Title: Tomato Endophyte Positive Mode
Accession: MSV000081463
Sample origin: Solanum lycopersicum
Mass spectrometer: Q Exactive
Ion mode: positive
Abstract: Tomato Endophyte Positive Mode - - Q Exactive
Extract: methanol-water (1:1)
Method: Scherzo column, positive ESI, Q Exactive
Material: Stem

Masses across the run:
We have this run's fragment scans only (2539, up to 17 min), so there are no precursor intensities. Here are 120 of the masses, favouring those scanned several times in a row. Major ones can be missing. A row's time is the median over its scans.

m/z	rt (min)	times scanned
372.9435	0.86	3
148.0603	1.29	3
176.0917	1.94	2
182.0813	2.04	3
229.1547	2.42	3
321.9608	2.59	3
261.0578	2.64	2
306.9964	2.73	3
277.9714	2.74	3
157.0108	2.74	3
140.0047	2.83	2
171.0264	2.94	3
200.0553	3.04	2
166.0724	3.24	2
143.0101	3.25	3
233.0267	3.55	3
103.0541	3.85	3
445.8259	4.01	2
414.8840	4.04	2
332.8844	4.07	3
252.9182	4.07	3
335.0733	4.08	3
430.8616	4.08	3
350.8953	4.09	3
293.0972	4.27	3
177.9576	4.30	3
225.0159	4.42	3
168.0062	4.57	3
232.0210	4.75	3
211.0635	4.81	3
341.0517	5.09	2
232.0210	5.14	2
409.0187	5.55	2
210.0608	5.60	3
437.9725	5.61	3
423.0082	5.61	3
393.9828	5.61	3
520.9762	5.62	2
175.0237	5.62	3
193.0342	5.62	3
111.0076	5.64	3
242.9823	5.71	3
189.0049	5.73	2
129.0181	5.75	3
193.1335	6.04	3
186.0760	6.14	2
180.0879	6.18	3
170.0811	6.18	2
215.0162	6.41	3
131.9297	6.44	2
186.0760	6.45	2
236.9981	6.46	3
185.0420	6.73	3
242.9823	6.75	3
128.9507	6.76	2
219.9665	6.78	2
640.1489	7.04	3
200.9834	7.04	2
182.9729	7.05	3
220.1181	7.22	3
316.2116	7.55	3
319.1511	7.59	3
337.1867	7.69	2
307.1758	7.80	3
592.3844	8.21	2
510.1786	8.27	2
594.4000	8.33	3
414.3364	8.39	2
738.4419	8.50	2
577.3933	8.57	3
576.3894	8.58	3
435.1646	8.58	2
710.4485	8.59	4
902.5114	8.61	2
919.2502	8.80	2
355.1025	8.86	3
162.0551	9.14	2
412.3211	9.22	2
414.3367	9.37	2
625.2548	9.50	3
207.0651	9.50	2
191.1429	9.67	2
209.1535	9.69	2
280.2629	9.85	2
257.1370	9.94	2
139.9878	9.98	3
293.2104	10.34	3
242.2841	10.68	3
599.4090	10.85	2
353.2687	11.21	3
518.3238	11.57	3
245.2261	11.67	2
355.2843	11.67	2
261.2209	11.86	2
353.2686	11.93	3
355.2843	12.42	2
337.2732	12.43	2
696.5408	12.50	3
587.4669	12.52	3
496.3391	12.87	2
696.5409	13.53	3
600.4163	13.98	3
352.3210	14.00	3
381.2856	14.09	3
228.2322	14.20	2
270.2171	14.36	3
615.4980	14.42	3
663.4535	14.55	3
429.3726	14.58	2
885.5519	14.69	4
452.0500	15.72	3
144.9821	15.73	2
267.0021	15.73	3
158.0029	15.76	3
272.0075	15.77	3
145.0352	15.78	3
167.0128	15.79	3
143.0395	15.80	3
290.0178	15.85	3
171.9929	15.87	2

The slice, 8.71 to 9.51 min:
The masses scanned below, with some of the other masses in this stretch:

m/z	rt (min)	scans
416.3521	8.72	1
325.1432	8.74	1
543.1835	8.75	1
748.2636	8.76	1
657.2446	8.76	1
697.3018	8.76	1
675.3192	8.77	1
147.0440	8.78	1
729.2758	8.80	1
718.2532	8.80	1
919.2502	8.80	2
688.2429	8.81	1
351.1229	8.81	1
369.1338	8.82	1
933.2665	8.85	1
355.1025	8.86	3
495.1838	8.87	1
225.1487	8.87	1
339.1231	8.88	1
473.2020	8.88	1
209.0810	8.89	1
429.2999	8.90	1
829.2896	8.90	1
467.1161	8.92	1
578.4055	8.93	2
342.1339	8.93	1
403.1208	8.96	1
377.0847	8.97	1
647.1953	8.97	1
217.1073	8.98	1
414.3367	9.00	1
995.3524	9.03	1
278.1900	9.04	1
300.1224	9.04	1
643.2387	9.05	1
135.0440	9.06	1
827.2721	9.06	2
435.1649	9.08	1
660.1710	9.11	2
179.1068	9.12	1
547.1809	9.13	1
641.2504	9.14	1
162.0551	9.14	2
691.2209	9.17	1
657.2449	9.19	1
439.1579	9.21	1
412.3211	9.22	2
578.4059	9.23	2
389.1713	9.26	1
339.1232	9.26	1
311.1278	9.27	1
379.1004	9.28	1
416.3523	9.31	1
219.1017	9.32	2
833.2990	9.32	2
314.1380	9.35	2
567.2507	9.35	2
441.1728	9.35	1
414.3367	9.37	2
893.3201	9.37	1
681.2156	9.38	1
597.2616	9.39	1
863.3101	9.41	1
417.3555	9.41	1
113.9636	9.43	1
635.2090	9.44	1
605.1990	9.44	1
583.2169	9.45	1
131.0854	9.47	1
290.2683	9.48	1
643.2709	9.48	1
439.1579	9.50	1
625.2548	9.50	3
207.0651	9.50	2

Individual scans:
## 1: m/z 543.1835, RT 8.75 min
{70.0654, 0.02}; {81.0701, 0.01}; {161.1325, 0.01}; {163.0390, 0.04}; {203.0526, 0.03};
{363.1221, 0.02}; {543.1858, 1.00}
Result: Losses from the precursor: C6H12O6 to 363.1221. Small ions: 161.1325 C12H17+, 81.0701 C6H9+, 70.0654 C4H8N+. Often a marker: 70.0654 (proline immonium); isomers are possible.

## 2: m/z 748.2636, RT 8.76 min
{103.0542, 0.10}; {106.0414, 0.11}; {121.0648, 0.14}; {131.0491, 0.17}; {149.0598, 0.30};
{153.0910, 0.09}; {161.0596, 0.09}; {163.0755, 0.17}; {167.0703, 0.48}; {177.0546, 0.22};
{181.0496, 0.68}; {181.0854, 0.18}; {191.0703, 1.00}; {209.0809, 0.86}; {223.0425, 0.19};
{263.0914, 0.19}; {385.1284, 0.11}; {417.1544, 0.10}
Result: Small ions: 121.0648 C8H9O+, 103.0542 C8H7+. Candidate ion formulas, none certain: C32H46NO19+ 0.39.

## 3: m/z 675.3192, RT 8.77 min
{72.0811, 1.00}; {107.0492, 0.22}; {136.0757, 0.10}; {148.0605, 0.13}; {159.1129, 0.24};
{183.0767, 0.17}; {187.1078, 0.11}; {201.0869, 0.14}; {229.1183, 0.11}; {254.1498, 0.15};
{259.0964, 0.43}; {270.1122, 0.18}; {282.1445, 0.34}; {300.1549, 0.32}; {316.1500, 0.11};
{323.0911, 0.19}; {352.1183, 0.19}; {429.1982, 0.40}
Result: C28H47N6O13+; most likely C28H46N6O13 as [M+H]+. No structure assigned. This scan alone may not settle the call.
Chance of each structure for C28H46N6O13 [M+H]+: CC(=O)NC(C)C(=O)NC(CO)C(=O)NC(C(=O)NC(CCC(=O)O)C(=O)NC(C(=O)NC(CCC(=O)O)C(=O)O)C(C)C)C(C)C (in silico) (0.12) | none of these (0.88)
Peak assignments: 323.0911 = C19H15O5+ | 316.1500 = C13H22N3O6+ | 300.1549 = C13H22N3O5+ | 282.1445 = C13H20N3O4+ | 270.1122 = C16H16NO3+ | 259.0964 = C15H15O4+ | 254.1498 = C12H20N3O3+ | 229.1183 = C10H17N2O4+ | 201.0869 = C8H13N2O4+ | 187.1078 = C8H15N2O3+ | 183.0767 = C8H11N2O3+ | 159.1129 = C7H15N2O2+ | 148.0605 = C5H10NO4+ | 136.0757 = C8H10NO+ | 107.0492 = C7H7O+ | 72.0811 = C4H10N+

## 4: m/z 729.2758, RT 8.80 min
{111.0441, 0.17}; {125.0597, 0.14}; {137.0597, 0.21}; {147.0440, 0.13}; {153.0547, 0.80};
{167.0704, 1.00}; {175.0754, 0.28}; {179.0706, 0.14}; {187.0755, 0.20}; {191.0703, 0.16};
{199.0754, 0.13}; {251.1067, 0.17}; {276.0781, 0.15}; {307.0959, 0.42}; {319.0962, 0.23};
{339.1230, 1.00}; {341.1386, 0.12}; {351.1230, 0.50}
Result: C37H45O15+; most likely C37H44O15 as [M+H]+. No structure assigned.
Peak assignments: 351.1230 = C21H19O5+ | 341.1386 = C20H21O5+ | 339.1230 = C20H19O5+ | 319.0962 = C20H15O4+ | 307.0959 = C19H15O4+ | 276.0781 = C18H12O3+• | 251.1067 = C17H15O2+ | 199.0754 = C13H11O2+ | 191.0703 = C11H11O3+ | 187.0755 = C12H11O2+ | 179.0706 = C10H11O3+ | 175.0754 = C11H11O2+ | 167.0704 = C9H11O3+ | 153.0547 = C8H9O3+ | 147.0440 = C9H7O2+ | 137.0597 = C8H9O2+ | 125.0597 = C7H9O2+ | 111.0441 = C6H7O2+

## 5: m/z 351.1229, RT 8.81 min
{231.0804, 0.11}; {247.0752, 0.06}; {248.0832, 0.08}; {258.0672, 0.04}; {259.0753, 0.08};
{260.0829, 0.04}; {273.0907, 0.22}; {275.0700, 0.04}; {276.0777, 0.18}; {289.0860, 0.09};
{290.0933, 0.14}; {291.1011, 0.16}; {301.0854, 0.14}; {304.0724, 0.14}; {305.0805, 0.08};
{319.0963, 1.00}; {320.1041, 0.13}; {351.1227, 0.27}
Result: The ion is C21H19O5+.
Peak assignments: 351.1227 = C21H19O5+ (precursor) | 320.1041 = C20H16O4+• | 319.0963 = C20H15O4+ loss of CH4O | 305.0805 = C19H13O4+ loss of C2H6O | 304.0724 = C19H12O4+• | 301.0854 = C20H13O3+ | 291.1011 = C19H15O3+ loss of C2H4O2 | 290.0933 = C19H14O3+• | 289.0860 = C19H13O3+ loss of C2H6O2 | 276.0777 = C18H12O3+• | 275.0700 = C18H11O3+ loss of C3H8O2 | 273.0907 = C19H13O2+ loss of C2H6O3 | 259.0753 = C18H11O2+ loss of C3H8O3 | 247.0752 = C17H11O2+ loss of C4H8O3 | 231.0804 = C17H11O+ loss of C4H8O4

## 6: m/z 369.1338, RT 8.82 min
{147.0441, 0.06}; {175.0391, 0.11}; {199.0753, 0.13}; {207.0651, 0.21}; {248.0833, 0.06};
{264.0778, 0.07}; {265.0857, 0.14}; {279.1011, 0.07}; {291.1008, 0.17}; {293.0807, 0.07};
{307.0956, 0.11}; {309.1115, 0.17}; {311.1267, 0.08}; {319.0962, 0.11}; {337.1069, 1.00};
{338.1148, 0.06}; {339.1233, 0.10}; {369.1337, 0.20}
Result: The ion is C21H21O6+.
Peak assignments: 369.1337 = C21H21O6+ (precursor) | 339.1233 = C20H19O5+ loss of CH2O | 337.1069 = C20H17O5+ loss of CH4O | 319.0962 = C20H15O4+ | 311.1267 = C19H19O4+ loss of C2H2O2 | 309.1115 = C19H17O4+ loss of C2H4O2 | 307.0956 = C19H15O4+ loss of C2H6O2 | 293.0807 = C18H13O4+ loss of C3H8O2 | 291.1008 = C19H15O3+ loss of C2H6O3 | 279.1011 = C18H15O3+ loss of C3H6O3 | 265.0857 = C17H13O3+ loss of C4H8O3 | 207.0651 = C11H11O4+ loss of C10H10O2 | 199.0753 = C13H11O2+ loss of C8H10O4 | 175.0391 = C10H7O3+ loss of C11H14O3 | 147.0441 = C9H7O2+

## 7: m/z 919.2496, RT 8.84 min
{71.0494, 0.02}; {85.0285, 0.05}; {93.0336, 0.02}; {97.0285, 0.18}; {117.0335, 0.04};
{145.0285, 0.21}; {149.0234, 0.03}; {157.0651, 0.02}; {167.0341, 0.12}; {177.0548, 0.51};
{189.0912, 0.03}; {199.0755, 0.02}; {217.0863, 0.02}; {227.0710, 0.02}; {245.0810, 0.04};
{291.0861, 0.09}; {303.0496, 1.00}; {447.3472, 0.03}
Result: The ion is C42H47O23+. Class: Flavonoids.
Peak assignments: 303.0496 = C15H11O7+ | 291.0861 = C15H15O6+ | 245.0810 = C14H13O4+ | 177.0548 = C10H9O3+ | 167.0341 = C8H7O4+ | 145.0285 = C9H5O2+ | 97.0285 = C5H5O2+ | 85.0285 = C4H5O2+

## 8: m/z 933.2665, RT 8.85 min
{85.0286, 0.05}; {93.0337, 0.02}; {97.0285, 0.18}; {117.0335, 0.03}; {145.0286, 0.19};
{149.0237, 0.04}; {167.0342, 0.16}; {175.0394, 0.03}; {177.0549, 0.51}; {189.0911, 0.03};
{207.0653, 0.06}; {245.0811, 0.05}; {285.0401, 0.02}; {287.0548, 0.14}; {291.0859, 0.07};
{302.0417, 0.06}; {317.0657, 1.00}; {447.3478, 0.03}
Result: The ion is C43H49O23+. Class: Flavonoids.
Peak assignments: 317.0657 = C16H13O7+ | 291.0859 = C15H15O6+ | 287.0548 = C15H11O6+ | 245.0811 = C14H13O4+ | 207.0653 = C11H11O4+ | 177.0549 = C10H9O3+ | 167.0342 = C8H7O4+ | 145.0286 = C9H5O2+ | 97.0285 = C5H5O2+ | 85.0286 = C4H5O2+

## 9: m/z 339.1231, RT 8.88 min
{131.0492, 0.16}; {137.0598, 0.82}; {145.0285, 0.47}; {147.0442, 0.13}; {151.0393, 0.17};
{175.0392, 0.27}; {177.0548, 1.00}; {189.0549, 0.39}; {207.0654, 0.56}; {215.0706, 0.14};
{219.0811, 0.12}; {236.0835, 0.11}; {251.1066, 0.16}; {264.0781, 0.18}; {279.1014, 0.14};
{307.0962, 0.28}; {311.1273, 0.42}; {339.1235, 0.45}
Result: The ion is C20H19O5+.
Peak assignments: 339.1235 = C20H19O5+ (precursor) | 311.1273 = C19H19O4+ loss of CO | 307.0962 = C19H15O4+ loss of CH4O | 279.1014 = C18H15O3+ loss of C2H4O2 | 264.0781 = C17H12O3+• | 251.1066 = C17H15O2+ loss of C3H4O3 | 236.0835 = C16H12O2+• | 219.0811 = C16H11O+ loss of C4H8O4 | 215.0706 = C13H11O3+ loss of C7H8O2 | 207.0654 = C11H11O4+ loss of C9H8O | 189.0549 = C11H9O3+ loss of C9H10O2 | 177.0548 = C10H9O3+ loss of C10H10O2 | 175.0392 = C10H7O3+ loss of C10H12O2 | 151.0393 = C8H7O3+ loss of C12H12O2 | 147.0442 = C9H7O2+ loss of C11H12O3 | 145.0285 = C9H5O2+ loss of C11H14O3 | 137.0598 = C8H9O2+ | 131.0492 = C9H7O+

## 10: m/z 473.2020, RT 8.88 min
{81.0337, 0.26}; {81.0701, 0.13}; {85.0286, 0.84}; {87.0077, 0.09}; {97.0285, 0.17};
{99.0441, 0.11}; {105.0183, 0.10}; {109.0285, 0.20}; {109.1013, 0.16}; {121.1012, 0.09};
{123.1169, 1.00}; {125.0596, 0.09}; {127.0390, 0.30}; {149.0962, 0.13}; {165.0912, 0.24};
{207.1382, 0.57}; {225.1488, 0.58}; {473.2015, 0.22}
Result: C22H33O11+; most likely C22H32O11 as [M+H]+. No structure assigned.
Peak assignments: 473.2015 = C22H33O11+ (precursor) | 225.1488 = C13H21O3+ | 207.1382 = C13H19O2+ | 165.0912 = C10H13O2+ | 149.0962 = C10H13O+ | 127.0390 = C6H7O3+ | 125.0596 = C7H9O2+ | 123.1169 = C9H15+ | 121.1012 = C9H13+ | 109.1013 = C8H13+ | 109.0285 = C6H5O2+ | 105.0183 = C3H5O4+ | 99.0441 = C5H7O2+ | 97.0285 = C5H5O2+ | 87.0077 = C3H3O3+ | 85.0286 = C4H5O2+ | 81.0701 = C6H9+ | 81.0337 = C5H5O+

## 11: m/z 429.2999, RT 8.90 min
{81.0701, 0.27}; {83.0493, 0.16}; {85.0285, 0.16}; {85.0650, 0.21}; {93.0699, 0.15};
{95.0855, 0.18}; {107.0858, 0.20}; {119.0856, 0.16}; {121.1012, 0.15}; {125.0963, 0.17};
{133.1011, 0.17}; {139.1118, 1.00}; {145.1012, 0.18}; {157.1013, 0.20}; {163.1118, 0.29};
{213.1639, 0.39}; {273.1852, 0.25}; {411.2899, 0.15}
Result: The ion is C27H41O4+.
Peak assignments: 411.2899 = C27H39O3+ loss of H2O | 273.1852 = C18H25O2+ loss of C9H16O2 | 213.1639 = C16H21+ | 163.1118 = C11H15O+ | 157.1013 = C12H13+ | 145.1012 = C11H13+ | 139.1118 = C9H15O+ | 133.1011 = C10H13+ | 125.0963 = C8H13O+ | 121.1012 = C9H13+ | 119.0856 = C9H11+ | 107.0858 = C8H11+ | 95.0855 = C7H11+ | 93.0699 = C7H9+ | 85.0650 = C5H9O+ | 85.0285 = C4H5O2+ | 83.0493 = C5H7O+ | 81.0701 = C6H9+

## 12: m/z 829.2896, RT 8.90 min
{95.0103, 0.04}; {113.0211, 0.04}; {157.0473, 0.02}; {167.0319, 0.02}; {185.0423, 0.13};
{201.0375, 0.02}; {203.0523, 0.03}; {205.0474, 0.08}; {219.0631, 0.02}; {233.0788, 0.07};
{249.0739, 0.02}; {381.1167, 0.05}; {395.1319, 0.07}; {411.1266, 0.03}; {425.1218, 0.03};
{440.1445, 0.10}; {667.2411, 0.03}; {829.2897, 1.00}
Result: C39H50NaO18+; most likely C39H50O18 as [M+Na]+. No structure assigned. Class: Lignan glycosides.
Chance of each structure for C39H50O18 [M+Na]+: COc1cc(C(O)C(COC2OC(CO)C(O)C(O)C2O)Oc2c(OC)cc(C3OCC4C(c5cc(OC)c(O)c(OC)c5)OCC34)cc2OC)cc(OC)c1O (in silico) (0.09) | COc1cc(C(OC2OC(CO)C(O)C(O)C2O)C(CO)Oc2c(OC)cc(C3OCC4C(c5cc(OC)c(O)c(OC)c5)OCC34)cc2OC)cc(OC)c1O (in silico) (0.03) | none of these (0.88)
Peak assignments: 829.2897 = C39H50NaO18+ (precursor) | 440.1445 = C22H25NaO8+• | 411.1266 = C17H24NaO10+ | 249.0739 = C11H14NaO5+ | 233.0788 = C11H14NaO4+ | 219.0631 = C10H12NaO4+ | 205.0474 = C9H10NaO4+ | 203.0523 = C6H12NaO6+ | 201.0375 = C6H10NaO6+ | 185.0423 = C6H10NaO5+ | 167.0319 = C6H8NaO4+ | 157.0473 = C5H10NaO4+ | 113.0211 = C3H6NaO3+ | 95.0103 = C3H4NaO2+

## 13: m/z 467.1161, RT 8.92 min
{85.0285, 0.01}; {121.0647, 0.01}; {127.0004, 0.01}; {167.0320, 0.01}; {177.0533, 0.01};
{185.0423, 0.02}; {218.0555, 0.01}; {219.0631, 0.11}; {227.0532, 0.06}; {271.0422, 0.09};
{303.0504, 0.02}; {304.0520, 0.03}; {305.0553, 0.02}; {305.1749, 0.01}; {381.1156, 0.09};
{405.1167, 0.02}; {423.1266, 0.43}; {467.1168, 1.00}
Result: C19H24NaO12+; most likely C19H24O12 as [M+Na]+. No structure assigned. Class: Organooxygen compounds.
Peak assignments: 467.1168 = C19H24NaO12+ (precursor) | 423.1266 = C18H24NaO10+ loss of CO2 | 381.1156 = C16H22NaO9+ loss of C3H2O3 | 271.0422 = C9H12NaO8+ loss of C10H12O4 | 227.0532 = C8H12NaO6+ | 219.0631 = C10H12NaO4+ | 185.0423 = C6H10NaO5+

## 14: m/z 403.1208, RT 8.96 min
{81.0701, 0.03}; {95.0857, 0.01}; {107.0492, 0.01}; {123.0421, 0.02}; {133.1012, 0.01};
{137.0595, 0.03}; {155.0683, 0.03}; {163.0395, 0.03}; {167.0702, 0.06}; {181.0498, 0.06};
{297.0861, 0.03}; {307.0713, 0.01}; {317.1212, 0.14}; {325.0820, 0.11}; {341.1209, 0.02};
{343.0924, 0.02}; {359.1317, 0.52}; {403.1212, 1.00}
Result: C15H24NaO11+; most likely C15H24O11 as [M+Na]+. No structure assigned.
Peak assignments: 403.1212 = C15H24NaO11+ (precursor) | 359.1317 = C14H24NaO9+ loss of CO2 | 317.1212 = C12H22NaO8+ loss of C3H2O3 | 181.0498 = C9H9O4+ | 167.0702 = C9H11O3+ | 163.0395 = C9H7O3+ | 155.0683 = C6H12NaO3+ | 137.0595 = C8H9O2+ | 81.0701 = C6H9+

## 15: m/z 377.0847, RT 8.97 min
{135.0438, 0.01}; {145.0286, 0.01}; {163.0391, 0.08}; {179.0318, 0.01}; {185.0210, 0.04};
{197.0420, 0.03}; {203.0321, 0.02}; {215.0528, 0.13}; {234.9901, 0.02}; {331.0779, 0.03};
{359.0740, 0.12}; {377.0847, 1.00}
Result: [M+Na]+ of Chlorogenic Acid (C16H18O9); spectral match. O=C(C=Cc1ccc(O)c(O)c1)OC1CC(O)(C(=O)O)CC(O)C1O. Compound class: Organic oxygen compounds / Organooxygen compounds.
Peak assignments: 377.0847 = C16H18NaO9+ (precursor) | 359.0740 = C16H16NaO8+ loss of H2O | 215.0528 = C7H12NaO6+ loss of C9H6O3 | 197.0420 = C7H10NaO5+ loss of C9H8O4 | 185.0210 = C9H6NaO3+ loss of C7H12O6 | 179.0318 = C7H8NaO4+ loss of C9H10O5 | 163.0391 = C9H7O3+ caffeoyl acylium

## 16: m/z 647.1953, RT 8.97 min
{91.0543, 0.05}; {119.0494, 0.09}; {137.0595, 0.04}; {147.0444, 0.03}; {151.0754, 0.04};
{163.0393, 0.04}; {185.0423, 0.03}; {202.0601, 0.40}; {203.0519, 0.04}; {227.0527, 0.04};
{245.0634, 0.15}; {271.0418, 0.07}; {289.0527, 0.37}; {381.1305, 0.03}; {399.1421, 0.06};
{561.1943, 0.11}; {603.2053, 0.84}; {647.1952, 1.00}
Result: C29H36NaO15+; most likely C29H36O15 as [M+Na]+. No structure assigned.
Chance of each structure for C29H36O15 [M+Na]+: COc1cc(C(OC2OC(COC(=O)CC(=O)O)C(O)C(O)C2O)C(CO)Oc2ccc(C=CCO)cc2OC)ccc1O (in silico) (0.17) | none of these (0.83)
Peak assignments: 647.1952 = C29H36NaO15+ (precursor) | 603.2053 = C28H36NaO13+ loss of CO2 | 561.1943 = C26H34NaO12+ loss of C3H2O3 | 289.0527 = C9H14NaO9+ | 271.0418 = C9H12NaO8+ | 245.0634 = C8H14NaO7+ | 227.0527 = C8H12NaO6+ | 203.0519 = C6H12NaO6+ | 202.0601 = C10H11NaO3+• | 163.0393 = C9H7O3+ | 151.0754 = C9H11O2+ | 137.0595 = C8H9O2+ | 119.0494 = C8H7O+ | 91.0543 = C7H7+

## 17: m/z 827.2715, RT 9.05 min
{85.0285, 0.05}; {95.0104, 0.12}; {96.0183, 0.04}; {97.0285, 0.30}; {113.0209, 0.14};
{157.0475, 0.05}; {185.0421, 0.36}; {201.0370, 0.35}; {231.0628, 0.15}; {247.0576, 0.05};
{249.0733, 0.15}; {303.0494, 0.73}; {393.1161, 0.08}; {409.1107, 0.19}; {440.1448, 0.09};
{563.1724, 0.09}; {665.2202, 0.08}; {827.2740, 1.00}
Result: Losses from the precursor: C6H10O5 to 665.2202. Small ions: 97.0285 C5H5O2+, 85.0285 C4H5O2+.

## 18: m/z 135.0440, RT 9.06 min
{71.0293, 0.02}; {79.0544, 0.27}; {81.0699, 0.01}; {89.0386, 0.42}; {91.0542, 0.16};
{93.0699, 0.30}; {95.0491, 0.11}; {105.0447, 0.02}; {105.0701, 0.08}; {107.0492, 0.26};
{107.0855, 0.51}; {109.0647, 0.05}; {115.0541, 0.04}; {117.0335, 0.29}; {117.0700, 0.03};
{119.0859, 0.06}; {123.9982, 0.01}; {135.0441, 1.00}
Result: The ion is C8H7O2+. Possibly formed in the source.
Peak assignments: 135.0441 = C8H7O2+ (precursor) | 117.0335 = C8H5O+ loss of H2O | 107.0492 = C7H7O+ loss of CO | 91.0542 = C7H7+ loss of CO2 | 89.0386 = C7H5+ loss of CH2O2 | 79.0544 = C6H7+ loss of C2O2

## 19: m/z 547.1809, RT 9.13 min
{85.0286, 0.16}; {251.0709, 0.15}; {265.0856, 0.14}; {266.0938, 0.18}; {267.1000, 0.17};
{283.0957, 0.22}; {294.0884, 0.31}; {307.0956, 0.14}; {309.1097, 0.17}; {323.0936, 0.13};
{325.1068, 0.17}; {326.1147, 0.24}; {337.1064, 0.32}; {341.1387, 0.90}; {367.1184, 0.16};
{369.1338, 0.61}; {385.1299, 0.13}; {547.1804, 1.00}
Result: Best ion formula, uncertain: C27H31O12+.
Peak assignments: 547.1804 = C27H31O12+ (precursor) | 385.1299 = C21H21O7+ loss of C6H10O5 | 369.1338 = C21H21O6+ loss of C6H10O6 | 367.1184 = C21H19O6+ loss of C6H12O6 | 341.1387 = C20H21O5+ | 337.1064 = C20H17O5+ | 326.1147 = C19H18O5+• | 325.1068 = C19H17O5+ | 307.0956 = C19H15O4+ | 294.0884 = C18H14O4+• | 283.0957 = C17H15O4+ | 266.0938 = C17H14O3+• | 265.0856 = C17H13O3+ | 251.0709 = C16H11O3+ | 85.0286 = C4H5O2+

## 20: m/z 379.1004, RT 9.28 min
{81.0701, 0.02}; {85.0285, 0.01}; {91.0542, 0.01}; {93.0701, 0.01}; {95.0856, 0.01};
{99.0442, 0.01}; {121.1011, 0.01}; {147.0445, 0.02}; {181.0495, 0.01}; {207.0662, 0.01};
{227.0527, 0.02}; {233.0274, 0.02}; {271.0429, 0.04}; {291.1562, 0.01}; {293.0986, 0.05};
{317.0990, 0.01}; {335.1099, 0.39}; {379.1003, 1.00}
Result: C16H20NaO9+; most likely C16H20O9 as [M+Na]+. No structure assigned.
Chance of each structure for C16H20O9 [M+Na]+: O=C(O)CC(=O)OCC1OC(OCc2ccccc2)C(O)C(O)C1O (0.49) | none of these (0.51)
Peak assignments: 379.1003 = C16H20NaO9+ (precursor) | 335.1099 = C15H20NaO7+ loss of CO2 | 293.0986 = C13H18NaO6+ loss of C3H2O3 | 271.0429 = C9H12NaO8+ loss of C7H8O | 233.0274 = C6H10NaO8+ loss of C10H10O | 227.0527 = C8H12NaO6+ loss of C8H8O3 | 147.0445 = C9H7O2+ | 81.0701 = C6H9+

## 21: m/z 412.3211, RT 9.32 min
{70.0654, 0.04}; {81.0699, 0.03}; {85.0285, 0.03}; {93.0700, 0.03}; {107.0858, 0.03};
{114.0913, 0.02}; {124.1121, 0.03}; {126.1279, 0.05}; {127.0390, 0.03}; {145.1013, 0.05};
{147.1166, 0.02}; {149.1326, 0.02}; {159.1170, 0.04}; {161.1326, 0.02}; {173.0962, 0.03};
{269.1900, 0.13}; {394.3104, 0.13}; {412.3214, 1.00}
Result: The ion is C27H42NO2+. Class: Steroids and steroid derivatives.
Peak assignments: 412.3214 = C27H42NO2+ (precursor) | 394.3104 = C27H40NO+ loss of H2O | 269.1900 = C19H25O+ loss of C8H17NO | 173.0962 = C12H13O+ | 161.1326 = C12H17+ | 159.1170 = C12H15+ | 149.1326 = C11H17+ | 147.1166 = C11H15+ | 145.1013 = C11H13+ | 126.1279 = C8H16N+ | 124.1121 = C8H14N+ | 114.0913 = C6H12NO+ | 107.0858 = C8H11+ | 93.0700 = C7H9+ | 85.0285 = C4H5O2+ | 81.0699 = C6H9+ | 70.0654 = C4H8N+

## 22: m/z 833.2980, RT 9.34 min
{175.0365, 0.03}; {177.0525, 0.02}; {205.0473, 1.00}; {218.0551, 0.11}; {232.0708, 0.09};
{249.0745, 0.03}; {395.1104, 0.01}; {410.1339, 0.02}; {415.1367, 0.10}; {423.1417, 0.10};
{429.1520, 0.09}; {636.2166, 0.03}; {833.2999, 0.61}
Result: C42H50NaO16+; most likely C42H50O16 as [M+Na]+. No structure assigned.
Chance of each structure for C42H50O16 [M+Na]+: COc1cc(C(O)C(CO)Oc2c(OC)cc(C(O)C(CO)Oc3c(OC)cc(C4Oc5c(OC)cc(C=CCO)cc5C4CO)cc3OC)cc2OC)ccc1O (0.50) | COc1cc(C(O)C(CO)Oc2c(OC)cc(C3OCC4C(c5cc(OC)c(OC(CO)C(O)c6ccc(O)c(OC)c6)c(OC)c5)OCC34)cc2OC)ccc1O (0.05) | Phyllostadimer A, COc1cc(C(O)C2COC(c3cc(OC)c(O)c(OC)c3)C(C3COC(C(O)c4ccc(O)c(OC)c4)COC3c3cc(OC)c(O)c(OC)c3)CO2)ccc1O (0.04) | COc1cc(C(O)C(CO)Oc2c(OC)cc(C3OCC4C(c5cc(OC)c(OC(CO)C(O)c6cccc(O)c6OC)c(OC)c5)OCC34)cc2OC)ccc1O (0.04) | none of these (0.37)
Peak assignments: 833.2999 = C42H50NaO16+ (precursor) | 429.1520 = C21H26NaO8+ | 423.1417 = C22H24NaO7+ | 415.1367 = C20H24NaO8+ | 218.0551 = C10H11NaO4+• | 205.0473 = C9H10NaO4+

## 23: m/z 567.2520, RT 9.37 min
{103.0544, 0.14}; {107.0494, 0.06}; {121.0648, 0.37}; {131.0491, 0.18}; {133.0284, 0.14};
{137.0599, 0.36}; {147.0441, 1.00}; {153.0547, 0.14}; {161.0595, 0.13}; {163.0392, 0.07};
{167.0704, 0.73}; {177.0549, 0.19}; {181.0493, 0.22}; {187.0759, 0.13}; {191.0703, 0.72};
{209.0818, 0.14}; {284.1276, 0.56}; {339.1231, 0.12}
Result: The ion at 284.1276 would be the monomer if this is a proton-bound dimer. Small ions: 153.0547 C8H9O3+, 121.0648 C8H9O+, 107.0494 C7H7O+, 103.0544 C8H7+.

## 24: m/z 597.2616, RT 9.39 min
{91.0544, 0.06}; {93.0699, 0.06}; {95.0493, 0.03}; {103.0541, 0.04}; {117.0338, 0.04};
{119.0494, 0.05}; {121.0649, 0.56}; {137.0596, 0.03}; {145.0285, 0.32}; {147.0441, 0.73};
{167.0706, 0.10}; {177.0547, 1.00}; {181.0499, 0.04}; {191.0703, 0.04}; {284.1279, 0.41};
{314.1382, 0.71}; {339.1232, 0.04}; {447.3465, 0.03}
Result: Small ions: 121.0649 C8H9O+, 93.0699 C7H9+, 91.0544 C7H7+.

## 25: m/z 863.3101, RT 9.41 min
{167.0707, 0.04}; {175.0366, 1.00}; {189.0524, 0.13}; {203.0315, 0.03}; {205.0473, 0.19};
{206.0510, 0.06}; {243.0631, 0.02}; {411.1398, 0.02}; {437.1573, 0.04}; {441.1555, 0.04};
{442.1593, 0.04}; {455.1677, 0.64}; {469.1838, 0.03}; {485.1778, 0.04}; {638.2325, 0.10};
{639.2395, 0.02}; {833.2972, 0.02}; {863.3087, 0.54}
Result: Best ion formula, uncertain: C44H48N4NaO13+. Another ion of the same compound would help confirm this.
Peak assignments: 863.3087 = C44H48N4NaO13+ (precursor) | 205.0473 = C9H10NaO4+ | 189.0524 = C9H10NaO3+ | 175.0366 = C8H8NaO3+

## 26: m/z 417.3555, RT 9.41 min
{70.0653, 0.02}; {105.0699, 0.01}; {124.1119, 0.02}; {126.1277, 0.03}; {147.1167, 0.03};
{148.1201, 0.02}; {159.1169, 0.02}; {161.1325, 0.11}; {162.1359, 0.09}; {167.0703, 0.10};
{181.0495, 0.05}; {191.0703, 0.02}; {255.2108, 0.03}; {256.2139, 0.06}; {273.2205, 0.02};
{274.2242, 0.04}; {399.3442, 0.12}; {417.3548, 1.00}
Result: The ion is C27H46NO2+. The selected precursor is its M+1 isotope peak.

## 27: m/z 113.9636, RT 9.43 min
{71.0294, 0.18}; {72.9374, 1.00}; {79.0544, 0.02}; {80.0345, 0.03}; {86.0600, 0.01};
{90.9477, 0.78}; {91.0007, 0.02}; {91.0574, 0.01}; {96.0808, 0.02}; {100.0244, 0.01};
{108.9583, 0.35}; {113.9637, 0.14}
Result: Probably not a sample metabolite as such: iron adduct ion, FeC2H4NO+.

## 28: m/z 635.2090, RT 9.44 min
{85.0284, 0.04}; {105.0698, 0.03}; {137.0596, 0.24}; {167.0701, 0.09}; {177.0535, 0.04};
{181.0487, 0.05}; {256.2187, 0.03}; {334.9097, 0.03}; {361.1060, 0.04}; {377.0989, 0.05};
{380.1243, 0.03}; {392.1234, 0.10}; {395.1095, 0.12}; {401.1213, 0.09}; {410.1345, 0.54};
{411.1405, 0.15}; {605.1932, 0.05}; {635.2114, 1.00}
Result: Best ion formula, uncertain: C32H36NaO12+.
Peak assignments: 635.2114 = C32H36NaO12+ (precursor) | 395.1095 = C20H20NaO7+ | 392.1234 = C21H21NaO6+• | 377.0989 = C20H18NaO6+ | 181.0487 = C9H9O4+ | 167.0701 = C9H11O3+ | 137.0596 = C8H9O2+ | 105.0698 = C8H9+ | 85.0284 = C4H5O2+

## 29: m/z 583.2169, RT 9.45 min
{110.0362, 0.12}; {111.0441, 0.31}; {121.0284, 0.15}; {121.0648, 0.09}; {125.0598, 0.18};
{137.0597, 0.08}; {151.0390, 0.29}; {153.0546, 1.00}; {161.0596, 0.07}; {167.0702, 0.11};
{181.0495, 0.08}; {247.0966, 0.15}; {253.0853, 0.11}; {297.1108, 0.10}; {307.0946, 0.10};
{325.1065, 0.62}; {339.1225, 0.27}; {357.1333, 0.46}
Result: Best ion formula, uncertain: C31H35O11+.
Peak assignments: 357.1333 = C20H21O6+ | 339.1225 = C20H19O5+ | 325.1065 = C19H17O5+ | 297.1108 = C18H17O4+ | 253.0853 = C16H13O3+ | 247.0966 = C14H15O4+ | 181.0495 = C9H9O4+ | 167.0702 = C9H11O3+ | 161.0596 = C10H9O2+ | 153.0546 = C8H9O3+ | 151.0390 = C8H7O3+ | 137.0597 = C8H9O2+ | 125.0598 = C7H9O2+ | 121.0648 = C8H9O+ | 121.0284 = C7H5O2+ | 111.0441 = C6H7O2+ | 110.0362 = C6H6O2+•

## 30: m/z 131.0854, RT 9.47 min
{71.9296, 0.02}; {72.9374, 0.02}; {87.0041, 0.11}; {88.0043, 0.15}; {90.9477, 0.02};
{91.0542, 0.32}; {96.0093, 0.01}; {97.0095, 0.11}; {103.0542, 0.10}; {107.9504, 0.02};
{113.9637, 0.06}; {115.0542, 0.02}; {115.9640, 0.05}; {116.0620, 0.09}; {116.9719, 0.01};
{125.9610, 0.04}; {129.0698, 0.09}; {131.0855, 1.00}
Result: Best ion formula, uncertain: C10H11+.

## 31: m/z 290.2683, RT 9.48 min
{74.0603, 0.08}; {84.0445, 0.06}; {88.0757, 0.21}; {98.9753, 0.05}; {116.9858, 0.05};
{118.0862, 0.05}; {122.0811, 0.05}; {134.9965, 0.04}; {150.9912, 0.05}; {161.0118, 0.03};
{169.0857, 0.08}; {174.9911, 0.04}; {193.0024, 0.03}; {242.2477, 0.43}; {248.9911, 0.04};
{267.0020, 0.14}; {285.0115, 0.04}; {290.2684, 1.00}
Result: [M]+ of C16H36NO3; a weak lead is dodecyl-hydroxy-bis(2-hydroxyethyl)azanium, CCCCCCCCCCCC[N+](O)(CCO)CCO or something close to it. This scan alone may not settle the call.
Peak assignments: 290.2684 = C16H36NO3+ (precursor) | 242.2477 = C15H32NO+ loss of CH4O2 | 122.0811 = C4H12NO3+ loss of C12H24 | 118.0862 = C5H12NO2+ loss of C11H24O | 88.0757 = C4H10NO+ | 84.0445 = C4H6NO+ | 74.0603 = C3H8NO+

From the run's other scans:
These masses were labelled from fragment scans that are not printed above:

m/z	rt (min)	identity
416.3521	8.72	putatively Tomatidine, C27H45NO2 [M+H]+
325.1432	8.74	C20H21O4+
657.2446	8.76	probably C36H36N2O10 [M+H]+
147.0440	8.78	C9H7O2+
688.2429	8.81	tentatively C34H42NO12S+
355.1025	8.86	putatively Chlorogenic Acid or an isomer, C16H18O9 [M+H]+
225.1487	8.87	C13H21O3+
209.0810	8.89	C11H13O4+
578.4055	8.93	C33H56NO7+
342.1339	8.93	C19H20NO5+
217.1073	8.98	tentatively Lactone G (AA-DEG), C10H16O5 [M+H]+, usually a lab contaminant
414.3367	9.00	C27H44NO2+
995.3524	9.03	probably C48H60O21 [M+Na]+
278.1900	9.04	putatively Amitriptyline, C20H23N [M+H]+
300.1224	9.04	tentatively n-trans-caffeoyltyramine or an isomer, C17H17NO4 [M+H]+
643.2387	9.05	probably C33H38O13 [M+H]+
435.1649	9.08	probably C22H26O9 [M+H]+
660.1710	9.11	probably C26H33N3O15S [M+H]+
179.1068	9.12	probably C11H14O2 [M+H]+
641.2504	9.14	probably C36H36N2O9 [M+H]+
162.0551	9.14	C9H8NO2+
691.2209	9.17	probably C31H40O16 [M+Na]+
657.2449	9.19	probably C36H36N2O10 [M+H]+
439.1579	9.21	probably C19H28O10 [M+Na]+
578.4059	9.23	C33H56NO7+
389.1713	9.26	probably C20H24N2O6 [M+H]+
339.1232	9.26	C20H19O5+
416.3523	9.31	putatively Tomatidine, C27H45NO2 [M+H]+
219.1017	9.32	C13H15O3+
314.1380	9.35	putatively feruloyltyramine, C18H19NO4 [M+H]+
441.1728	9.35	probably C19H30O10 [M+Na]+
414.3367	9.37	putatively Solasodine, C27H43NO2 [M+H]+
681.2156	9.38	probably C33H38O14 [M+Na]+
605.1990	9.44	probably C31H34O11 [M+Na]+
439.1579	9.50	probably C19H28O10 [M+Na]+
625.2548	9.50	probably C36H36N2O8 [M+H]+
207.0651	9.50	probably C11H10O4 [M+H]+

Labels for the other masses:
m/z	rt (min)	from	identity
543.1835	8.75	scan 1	not assigned
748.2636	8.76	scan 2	not assigned
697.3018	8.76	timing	probably [M+Na]+ of the molecule that gives 675.3192 (C28H46N6O13)
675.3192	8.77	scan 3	probably C28H46N6O13 [M+H]+
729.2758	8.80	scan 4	probably C37H44O15 [M+H]+
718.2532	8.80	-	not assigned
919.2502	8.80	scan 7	C42H47O23+
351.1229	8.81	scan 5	C21H19O5+
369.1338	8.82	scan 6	C21H21O6+
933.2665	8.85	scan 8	C43H49O23+
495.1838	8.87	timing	probably [M+Na]+ of the molecule that gives 473.2020 (C22H32O11)
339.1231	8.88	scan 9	C20H19O5+
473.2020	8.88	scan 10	probably C22H32O11 [M+H]+
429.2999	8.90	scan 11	C27H41O4+
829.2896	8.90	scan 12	probably C39H50O18 [M+Na]+
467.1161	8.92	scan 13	probably C19H24O12 [M+Na]+
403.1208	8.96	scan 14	probably C15H24O11 [M+Na]+
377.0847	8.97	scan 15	putatively Chlorogenic Acid, C16H18O9 [M+Na]+
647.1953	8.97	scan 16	probably C29H36O15 [M+Na]+
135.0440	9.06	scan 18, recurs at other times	C8H7O2+ (perhaps background, or a peak's tail)
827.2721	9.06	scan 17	not assigned
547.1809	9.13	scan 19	tentatively C27H31O12+
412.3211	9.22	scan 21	C27H42NO2+
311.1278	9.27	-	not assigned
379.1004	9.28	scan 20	probably C16H20O9 [M+Na]+
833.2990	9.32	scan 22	probably C42H50O16 [M+Na]+
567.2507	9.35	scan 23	not assigned
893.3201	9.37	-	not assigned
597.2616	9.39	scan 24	not assigned
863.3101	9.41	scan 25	tentatively C44H48N4NaO13+
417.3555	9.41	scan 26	perhaps an isotope peak of C27H46NO2+
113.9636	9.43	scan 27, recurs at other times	probably an iron adduct ion (perhaps background, or a peak's tail)
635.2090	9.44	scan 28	tentatively C32H36NaO12+
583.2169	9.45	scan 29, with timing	probably [M+H]+ of the molecule that gives 605.1990 (C31H34O11)
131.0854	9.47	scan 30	tentatively C10H11+
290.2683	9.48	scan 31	tentatively dodecyl-hydroxy-bis(2-hydroxyethyl)azanium or an isomer, C16H36NO3 [M]+, usually a lab contaminant
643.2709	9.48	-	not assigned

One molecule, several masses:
- At 8.77 min, 2 masses probably come from one molecule, C28H46N6O13: 675.3192 [M+H]+ and 697.3018 [M+Na]+.
- At 8.88 min, 2 masses probably come from one molecule, C22H32O11: 473.2020 [M+H]+ and 495.1838 [M+Na]+.
- At 9.44 min, 2 masses probably come from one molecule, C31H34O11: 605.1990 [M+Na]+ and 583.2169 [M+H]+.